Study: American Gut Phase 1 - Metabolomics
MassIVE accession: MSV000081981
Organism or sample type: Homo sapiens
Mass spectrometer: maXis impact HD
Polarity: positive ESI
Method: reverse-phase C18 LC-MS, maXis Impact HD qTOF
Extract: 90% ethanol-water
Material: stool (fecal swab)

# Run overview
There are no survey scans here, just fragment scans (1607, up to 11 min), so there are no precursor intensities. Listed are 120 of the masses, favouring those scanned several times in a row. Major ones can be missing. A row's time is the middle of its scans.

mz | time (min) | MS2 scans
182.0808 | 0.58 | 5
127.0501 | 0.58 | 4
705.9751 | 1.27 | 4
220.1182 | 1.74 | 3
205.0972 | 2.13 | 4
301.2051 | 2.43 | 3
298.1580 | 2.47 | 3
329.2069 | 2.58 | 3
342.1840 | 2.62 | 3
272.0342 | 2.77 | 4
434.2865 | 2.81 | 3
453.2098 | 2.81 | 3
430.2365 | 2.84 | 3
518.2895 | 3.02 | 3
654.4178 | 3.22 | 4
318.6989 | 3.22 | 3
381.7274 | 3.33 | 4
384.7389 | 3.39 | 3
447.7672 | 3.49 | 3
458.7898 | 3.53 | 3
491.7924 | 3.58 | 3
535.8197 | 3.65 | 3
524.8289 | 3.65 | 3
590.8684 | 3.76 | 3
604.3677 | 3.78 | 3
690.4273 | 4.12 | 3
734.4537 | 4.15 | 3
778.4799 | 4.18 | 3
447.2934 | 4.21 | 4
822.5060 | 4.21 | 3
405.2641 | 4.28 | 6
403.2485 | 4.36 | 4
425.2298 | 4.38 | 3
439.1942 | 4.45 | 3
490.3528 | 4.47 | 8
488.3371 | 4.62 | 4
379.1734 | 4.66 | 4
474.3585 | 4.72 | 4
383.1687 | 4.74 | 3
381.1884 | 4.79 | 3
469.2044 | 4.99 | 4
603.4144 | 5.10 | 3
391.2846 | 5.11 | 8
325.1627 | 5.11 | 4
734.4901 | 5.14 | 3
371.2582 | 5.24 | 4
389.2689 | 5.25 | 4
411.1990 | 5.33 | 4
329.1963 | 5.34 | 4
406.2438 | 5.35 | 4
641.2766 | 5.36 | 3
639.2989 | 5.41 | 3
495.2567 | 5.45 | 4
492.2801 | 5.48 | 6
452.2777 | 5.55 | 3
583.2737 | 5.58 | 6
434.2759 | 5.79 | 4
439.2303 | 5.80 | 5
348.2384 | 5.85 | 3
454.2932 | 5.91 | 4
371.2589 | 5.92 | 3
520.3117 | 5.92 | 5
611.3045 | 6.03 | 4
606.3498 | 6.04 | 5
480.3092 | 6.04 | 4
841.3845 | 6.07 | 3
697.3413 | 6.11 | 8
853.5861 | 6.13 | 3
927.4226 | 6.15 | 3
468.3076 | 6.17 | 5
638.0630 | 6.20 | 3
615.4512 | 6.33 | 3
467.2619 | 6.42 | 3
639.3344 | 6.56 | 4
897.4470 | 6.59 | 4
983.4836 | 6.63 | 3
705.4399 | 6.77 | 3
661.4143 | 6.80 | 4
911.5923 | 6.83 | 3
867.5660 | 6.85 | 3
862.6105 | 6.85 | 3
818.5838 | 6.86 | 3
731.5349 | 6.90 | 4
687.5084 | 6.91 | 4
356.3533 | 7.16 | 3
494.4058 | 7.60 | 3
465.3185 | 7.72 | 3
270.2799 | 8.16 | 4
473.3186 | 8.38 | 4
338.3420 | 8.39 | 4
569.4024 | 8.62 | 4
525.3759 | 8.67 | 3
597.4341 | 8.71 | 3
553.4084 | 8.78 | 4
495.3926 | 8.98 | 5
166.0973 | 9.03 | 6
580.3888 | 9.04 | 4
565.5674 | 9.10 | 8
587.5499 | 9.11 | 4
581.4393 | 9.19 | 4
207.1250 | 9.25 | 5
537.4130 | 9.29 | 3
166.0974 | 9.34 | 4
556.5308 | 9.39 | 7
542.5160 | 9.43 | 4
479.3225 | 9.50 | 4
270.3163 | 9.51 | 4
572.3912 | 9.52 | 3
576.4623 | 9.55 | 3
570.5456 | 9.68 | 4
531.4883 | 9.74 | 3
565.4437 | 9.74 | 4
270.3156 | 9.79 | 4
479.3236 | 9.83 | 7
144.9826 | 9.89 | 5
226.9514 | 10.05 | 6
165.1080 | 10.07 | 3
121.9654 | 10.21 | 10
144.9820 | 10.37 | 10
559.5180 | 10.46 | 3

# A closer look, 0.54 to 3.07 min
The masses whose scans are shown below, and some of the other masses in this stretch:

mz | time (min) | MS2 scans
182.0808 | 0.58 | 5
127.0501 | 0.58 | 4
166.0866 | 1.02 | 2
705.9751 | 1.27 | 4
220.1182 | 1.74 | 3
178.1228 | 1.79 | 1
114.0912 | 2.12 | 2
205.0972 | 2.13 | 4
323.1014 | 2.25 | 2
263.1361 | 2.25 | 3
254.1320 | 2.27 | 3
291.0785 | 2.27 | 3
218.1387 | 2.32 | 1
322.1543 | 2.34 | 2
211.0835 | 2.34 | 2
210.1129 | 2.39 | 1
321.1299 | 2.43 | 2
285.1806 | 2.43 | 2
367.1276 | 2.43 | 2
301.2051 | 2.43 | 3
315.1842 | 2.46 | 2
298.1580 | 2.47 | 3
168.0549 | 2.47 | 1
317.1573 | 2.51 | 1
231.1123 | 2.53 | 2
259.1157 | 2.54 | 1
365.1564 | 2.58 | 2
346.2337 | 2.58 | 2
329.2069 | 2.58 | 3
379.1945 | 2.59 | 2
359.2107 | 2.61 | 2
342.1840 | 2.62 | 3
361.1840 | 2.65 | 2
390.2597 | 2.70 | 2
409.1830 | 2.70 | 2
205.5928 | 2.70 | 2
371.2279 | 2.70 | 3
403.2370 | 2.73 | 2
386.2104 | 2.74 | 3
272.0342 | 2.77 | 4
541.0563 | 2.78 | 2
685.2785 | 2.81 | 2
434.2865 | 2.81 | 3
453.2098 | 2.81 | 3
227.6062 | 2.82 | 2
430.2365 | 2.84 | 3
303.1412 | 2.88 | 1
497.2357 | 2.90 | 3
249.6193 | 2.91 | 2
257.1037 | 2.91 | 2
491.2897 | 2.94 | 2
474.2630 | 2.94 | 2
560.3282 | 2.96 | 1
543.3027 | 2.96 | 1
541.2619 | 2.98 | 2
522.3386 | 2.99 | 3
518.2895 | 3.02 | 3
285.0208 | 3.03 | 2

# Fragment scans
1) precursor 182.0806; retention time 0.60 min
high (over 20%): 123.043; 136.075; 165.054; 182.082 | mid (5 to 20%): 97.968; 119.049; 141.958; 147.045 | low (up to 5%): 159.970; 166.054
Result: [M+H]+ of Tyrosine (C9H11NO3); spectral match. NC(Cc1ccc(O)cc1)C(=O)O.
Peaks:
- 119.049 C8H7O+
- 123.043 C7H7O2+
- 136.075 C8H10NO+
- 165.054 C9H9O3+
- 182.082 C9H12NO3+ (precursor)

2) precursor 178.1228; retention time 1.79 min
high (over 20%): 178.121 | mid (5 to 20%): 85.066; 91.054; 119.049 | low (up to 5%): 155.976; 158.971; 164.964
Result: Ion formula C11H16NO+; adduct and structure open. Confidence 0.99.
Peaks:
- 91.054 C7H7+
- 119.049 C8H7O+
- 178.121 C11H16NO+ (precursor)

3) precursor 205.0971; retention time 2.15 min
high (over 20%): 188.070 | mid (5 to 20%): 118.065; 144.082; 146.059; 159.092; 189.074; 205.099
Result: C11H12N2O2, seen as [M+H]+. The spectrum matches Tryptophan, NC(Cc1c[nH]c2ccccc12)C(=O)O (MSI level 2). Alternative with the same formula: O=C(O)CNCc1c[nH]c2ccccc12.
Peaks:
- 118.065 C8H8N+
- 146.059 C9H8NO+
- 188.070 C11H10NO2+
- 205.099 C11H13N2O2+ (precursor)

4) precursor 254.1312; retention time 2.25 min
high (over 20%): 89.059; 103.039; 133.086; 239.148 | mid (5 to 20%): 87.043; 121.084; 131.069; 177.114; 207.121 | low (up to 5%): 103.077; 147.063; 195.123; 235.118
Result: Unassigned.

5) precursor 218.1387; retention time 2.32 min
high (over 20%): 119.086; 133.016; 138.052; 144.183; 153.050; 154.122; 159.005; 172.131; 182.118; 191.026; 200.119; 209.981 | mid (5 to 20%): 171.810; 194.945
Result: Ion formula C10H20NO4+; adduct and structure open.

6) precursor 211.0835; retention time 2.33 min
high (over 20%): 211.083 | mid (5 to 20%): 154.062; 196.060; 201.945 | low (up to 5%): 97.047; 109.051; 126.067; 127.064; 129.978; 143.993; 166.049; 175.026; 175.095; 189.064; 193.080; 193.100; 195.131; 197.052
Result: Ion formula C8H11N4O3+; adduct and structure open. This scan alone may not settle the call.

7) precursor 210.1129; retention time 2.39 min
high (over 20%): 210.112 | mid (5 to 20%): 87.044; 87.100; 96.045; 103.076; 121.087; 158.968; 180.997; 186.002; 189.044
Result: Tentative composition C11H16NO3+. This scan alone may not settle the call.

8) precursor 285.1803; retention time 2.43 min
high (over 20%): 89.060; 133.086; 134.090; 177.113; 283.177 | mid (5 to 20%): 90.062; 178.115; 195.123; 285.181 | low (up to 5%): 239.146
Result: Small ions: 89.060 C4H9O2+. Possible markers: 89.060 (polyethylene glycol unit).

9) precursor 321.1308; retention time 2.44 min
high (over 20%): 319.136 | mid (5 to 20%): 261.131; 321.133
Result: Tentative composition C15H22NaO6+. This ion alone may not settle the call. Some main peaks are unassigned, so the spectrum may be mixed.

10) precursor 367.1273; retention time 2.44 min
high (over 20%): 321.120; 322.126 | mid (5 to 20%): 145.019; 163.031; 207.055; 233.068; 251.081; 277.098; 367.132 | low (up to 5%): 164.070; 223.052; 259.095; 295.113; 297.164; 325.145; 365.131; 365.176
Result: Tentative composition C20H19N2O5+. This scan alone may not settle the call.

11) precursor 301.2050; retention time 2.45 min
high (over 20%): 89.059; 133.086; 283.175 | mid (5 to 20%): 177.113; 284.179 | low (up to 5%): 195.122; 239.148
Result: Small ions: 89.059 C4H9O2+. Possible markers: 89.059 (polyethylene glycol unit).

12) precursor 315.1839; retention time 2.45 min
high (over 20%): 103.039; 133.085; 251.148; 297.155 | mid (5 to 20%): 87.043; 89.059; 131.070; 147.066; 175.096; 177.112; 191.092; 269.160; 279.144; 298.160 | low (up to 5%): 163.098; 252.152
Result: Reads as magnesium adduct ion (MgC15H31O3S+). Confidence 0.50.

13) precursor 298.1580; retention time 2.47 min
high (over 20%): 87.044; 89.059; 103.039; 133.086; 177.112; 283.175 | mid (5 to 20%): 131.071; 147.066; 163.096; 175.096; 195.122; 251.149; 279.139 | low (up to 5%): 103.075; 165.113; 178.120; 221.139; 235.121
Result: Small ions: 89.059 C4H9O2+, 87.044 C4H7O2+. Possible markers: 89.059 (polyethylene glycol unit).

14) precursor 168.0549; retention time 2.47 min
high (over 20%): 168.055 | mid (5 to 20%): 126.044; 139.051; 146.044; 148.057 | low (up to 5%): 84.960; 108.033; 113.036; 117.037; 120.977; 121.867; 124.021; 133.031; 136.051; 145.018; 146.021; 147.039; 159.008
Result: Mass differences fit C2H2O to 126.044, C2H4O2 to 108.033.

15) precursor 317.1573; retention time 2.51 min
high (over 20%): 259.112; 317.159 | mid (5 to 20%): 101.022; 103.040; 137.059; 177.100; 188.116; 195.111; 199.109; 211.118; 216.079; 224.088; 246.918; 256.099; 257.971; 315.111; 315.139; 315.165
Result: Tentative composition C13H26NaO7+. This ion alone may not settle the call.

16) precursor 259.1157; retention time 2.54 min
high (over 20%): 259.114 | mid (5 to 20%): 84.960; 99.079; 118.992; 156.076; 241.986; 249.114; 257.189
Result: Tentative composition C10H20NaO6+. This ion alone may not settle the call.

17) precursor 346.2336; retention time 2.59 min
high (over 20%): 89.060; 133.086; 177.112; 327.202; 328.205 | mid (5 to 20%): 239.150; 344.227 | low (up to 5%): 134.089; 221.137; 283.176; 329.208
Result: Small ions: 89.060 C4H9O2+. Possible markers: 89.060 (polyethylene glycol unit).

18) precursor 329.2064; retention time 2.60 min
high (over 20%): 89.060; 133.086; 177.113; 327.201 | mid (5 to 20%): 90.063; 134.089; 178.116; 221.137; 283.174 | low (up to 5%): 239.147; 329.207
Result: Small ions: 89.060 C4H9O2+. Possible markers: 89.060 (polyethylene glycol unit).

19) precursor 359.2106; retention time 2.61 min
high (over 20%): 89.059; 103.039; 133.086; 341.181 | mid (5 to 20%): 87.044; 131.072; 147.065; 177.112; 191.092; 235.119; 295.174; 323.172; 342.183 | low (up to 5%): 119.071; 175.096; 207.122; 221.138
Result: Reads as magnesium adduct ion (MgC17H35O4S+). Confidence 0.81.

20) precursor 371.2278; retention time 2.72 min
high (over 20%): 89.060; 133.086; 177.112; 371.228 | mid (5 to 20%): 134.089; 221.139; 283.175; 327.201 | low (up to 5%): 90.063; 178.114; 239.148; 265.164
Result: Ion formula C16H35O9+; adduct and structure open. Confidence 0.99.
Peaks:
- 89.060 C4H9O2+
- 177.112 C8H17O4+
- 221.139 C10H21O5+
- 283.175 C12H27O7+
- 327.201 C14H31O8+
- 371.228 C16H35O9+ (precursor)

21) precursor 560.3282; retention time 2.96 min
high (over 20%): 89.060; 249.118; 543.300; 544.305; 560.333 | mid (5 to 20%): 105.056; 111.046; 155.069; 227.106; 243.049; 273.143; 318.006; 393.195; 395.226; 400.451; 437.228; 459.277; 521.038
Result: C24H50NO13+; most likely C24H46O13 as [M+NH4]+. No structure assigned. This scan alone may not settle the call. Confidence 0.89.
Peaks:
- 89.060 C4H9O2+
- 227.106 C15H15O2+
- 243.049 C10H11O7+
- 395.226 C18H35O9+
- 459.277 C20H43O11+
- 543.300 C24H47O13+
- 560.333 C24H50NO13+ (precursor)

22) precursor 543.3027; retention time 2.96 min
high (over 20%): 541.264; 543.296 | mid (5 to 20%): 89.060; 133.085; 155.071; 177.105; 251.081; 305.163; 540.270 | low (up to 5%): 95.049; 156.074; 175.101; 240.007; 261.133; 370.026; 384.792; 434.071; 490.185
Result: Appears at about the same time as scan 21, and together they fit one molecule, C24H46O13, as [M+NH4]+ there and [M+H]+ here. That would make the ion C24H47O13+.

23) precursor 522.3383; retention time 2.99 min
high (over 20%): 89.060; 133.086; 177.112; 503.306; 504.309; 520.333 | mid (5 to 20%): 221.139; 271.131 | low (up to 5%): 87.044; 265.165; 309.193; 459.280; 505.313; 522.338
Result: Small ions: 89.060 C4H9O2+. Possible markers: 89.060 (polyethylene glycol unit).

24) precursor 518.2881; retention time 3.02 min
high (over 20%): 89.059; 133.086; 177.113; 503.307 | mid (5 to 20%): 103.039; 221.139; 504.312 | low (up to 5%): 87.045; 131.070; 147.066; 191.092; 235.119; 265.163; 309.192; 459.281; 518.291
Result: Small ions: 103.039 C4H7O3+, 89.059 C4H9O2+. Possible markers: 89.059 (polyethylene glycol unit).

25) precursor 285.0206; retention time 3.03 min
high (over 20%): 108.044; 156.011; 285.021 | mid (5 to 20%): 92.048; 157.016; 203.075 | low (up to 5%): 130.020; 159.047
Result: [M+H]+ of C10H9ClN4O2S, probably Sulfachloropyridazine, Nc1ccc(S(=O)(=O)Nc2ccc(Cl)nn2)cc1. Confidence 0.88.
Peaks:
- 108.044 C6H6NO+
- 156.011 C6H6NO2S+
- 285.021 C10H10ClN4O2S+ (precursor)
Ranked candidates for C10H9ClN4O2S [M+H]+:
- Sulfachloropyridazine, Nc1ccc(S(=O)(=O)Nc2ccc(Cl)nn2)cc1 0.88
- Sulfaclozine, Nc1ccc(S(=O)(=O)Nc2cncc(Cl)n2)cc1 0.04
- other 0.08

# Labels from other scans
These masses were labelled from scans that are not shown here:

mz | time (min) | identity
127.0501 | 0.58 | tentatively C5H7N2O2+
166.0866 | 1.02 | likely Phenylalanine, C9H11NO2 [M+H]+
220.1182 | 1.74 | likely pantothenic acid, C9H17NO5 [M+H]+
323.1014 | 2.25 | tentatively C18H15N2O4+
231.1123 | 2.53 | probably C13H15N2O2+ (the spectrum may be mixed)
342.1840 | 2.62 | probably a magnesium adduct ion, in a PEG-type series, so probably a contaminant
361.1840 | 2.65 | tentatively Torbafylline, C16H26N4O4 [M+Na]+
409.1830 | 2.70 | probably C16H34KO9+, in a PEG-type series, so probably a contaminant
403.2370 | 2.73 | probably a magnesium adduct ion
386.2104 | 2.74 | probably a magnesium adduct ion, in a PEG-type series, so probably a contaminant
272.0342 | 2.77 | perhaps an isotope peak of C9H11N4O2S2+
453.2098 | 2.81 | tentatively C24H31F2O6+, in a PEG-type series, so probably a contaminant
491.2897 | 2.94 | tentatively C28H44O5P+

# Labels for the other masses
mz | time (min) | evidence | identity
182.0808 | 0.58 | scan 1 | putatively Tyrosine, C9H11NO3 [M+H]+
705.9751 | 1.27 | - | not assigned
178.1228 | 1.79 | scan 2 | C11H16NO+
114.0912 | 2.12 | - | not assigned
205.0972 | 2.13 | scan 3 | putatively Tryptophan or an isomer, C11H12N2O2 [M+H]+
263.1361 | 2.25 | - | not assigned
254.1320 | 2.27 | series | probably a PEG-type polymer or detergent, one of a series 44.026 Da apart in neutral mass
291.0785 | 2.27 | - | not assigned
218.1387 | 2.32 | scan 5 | probably C10H20NO4+
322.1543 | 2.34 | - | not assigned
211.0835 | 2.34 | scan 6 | probably C8H11N4O3+
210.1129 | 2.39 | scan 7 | tentatively C11H16NO3+
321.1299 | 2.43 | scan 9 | tentatively C15H22NaO6+ (the spectrum may be mixed), in a PEG-type series, so probably a contaminant
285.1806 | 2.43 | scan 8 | not assigned
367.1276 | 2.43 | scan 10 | tentatively C20H19N2O5+
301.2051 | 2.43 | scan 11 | not assigned
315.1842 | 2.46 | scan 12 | probably a magnesium adduct ion
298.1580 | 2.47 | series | probably a PEG-type polymer or detergent, one of a series 44.026 Da apart in neutral mass
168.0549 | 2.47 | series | probably a PEG-type polymer or detergent, one of a series 44.026 Da apart in neutral mass
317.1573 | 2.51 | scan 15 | tentatively C13H26NaO7+
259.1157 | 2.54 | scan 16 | tentatively C10H20NaO6+
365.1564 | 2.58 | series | probably a PEG-type polymer or detergent, one of a series 44.026 Da apart in neutral mass
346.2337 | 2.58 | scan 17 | not assigned
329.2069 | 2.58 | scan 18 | not assigned
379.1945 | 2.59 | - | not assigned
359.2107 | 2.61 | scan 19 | probably a magnesium adduct ion
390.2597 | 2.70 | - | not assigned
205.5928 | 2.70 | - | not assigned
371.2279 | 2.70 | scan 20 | C16H35O9+
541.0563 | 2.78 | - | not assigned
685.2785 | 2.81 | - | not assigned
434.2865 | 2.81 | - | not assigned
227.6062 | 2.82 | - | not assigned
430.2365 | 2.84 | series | probably a PEG-type polymer or detergent, one of a series 44.026 Da apart in neutral mass
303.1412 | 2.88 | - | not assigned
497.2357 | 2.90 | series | probably a PEG-type polymer or detergent, one of a series 44.026 Da apart in neutral mass
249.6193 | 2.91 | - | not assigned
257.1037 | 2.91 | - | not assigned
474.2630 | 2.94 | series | probably a PEG-type polymer or detergent, one of a series 44.026 Da apart in neutral mass
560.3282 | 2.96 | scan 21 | probably C24H46O13 [M+NH4]+
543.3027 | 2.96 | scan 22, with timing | probably [M+H]+ of the molecule that gives 560.3282 (C24H46O13)
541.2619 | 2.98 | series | probably a PEG-type polymer or detergent, one of a series 44.026 Da apart in neutral mass
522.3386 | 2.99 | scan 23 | not assigned
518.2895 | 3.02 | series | probably a PEG-type polymer or detergent, one of a series 44.026 Da apart in neutral mass
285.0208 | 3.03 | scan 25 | likely Sulfachloropyridazine, C10H9ClN4O2S [M+H]+, often an added standard

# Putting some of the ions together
- At 2.96 min, 2 masses probably come from one molecule, C24H46O13: 560.3282 [M+NH4]+ and 543.3027 [M+H]+.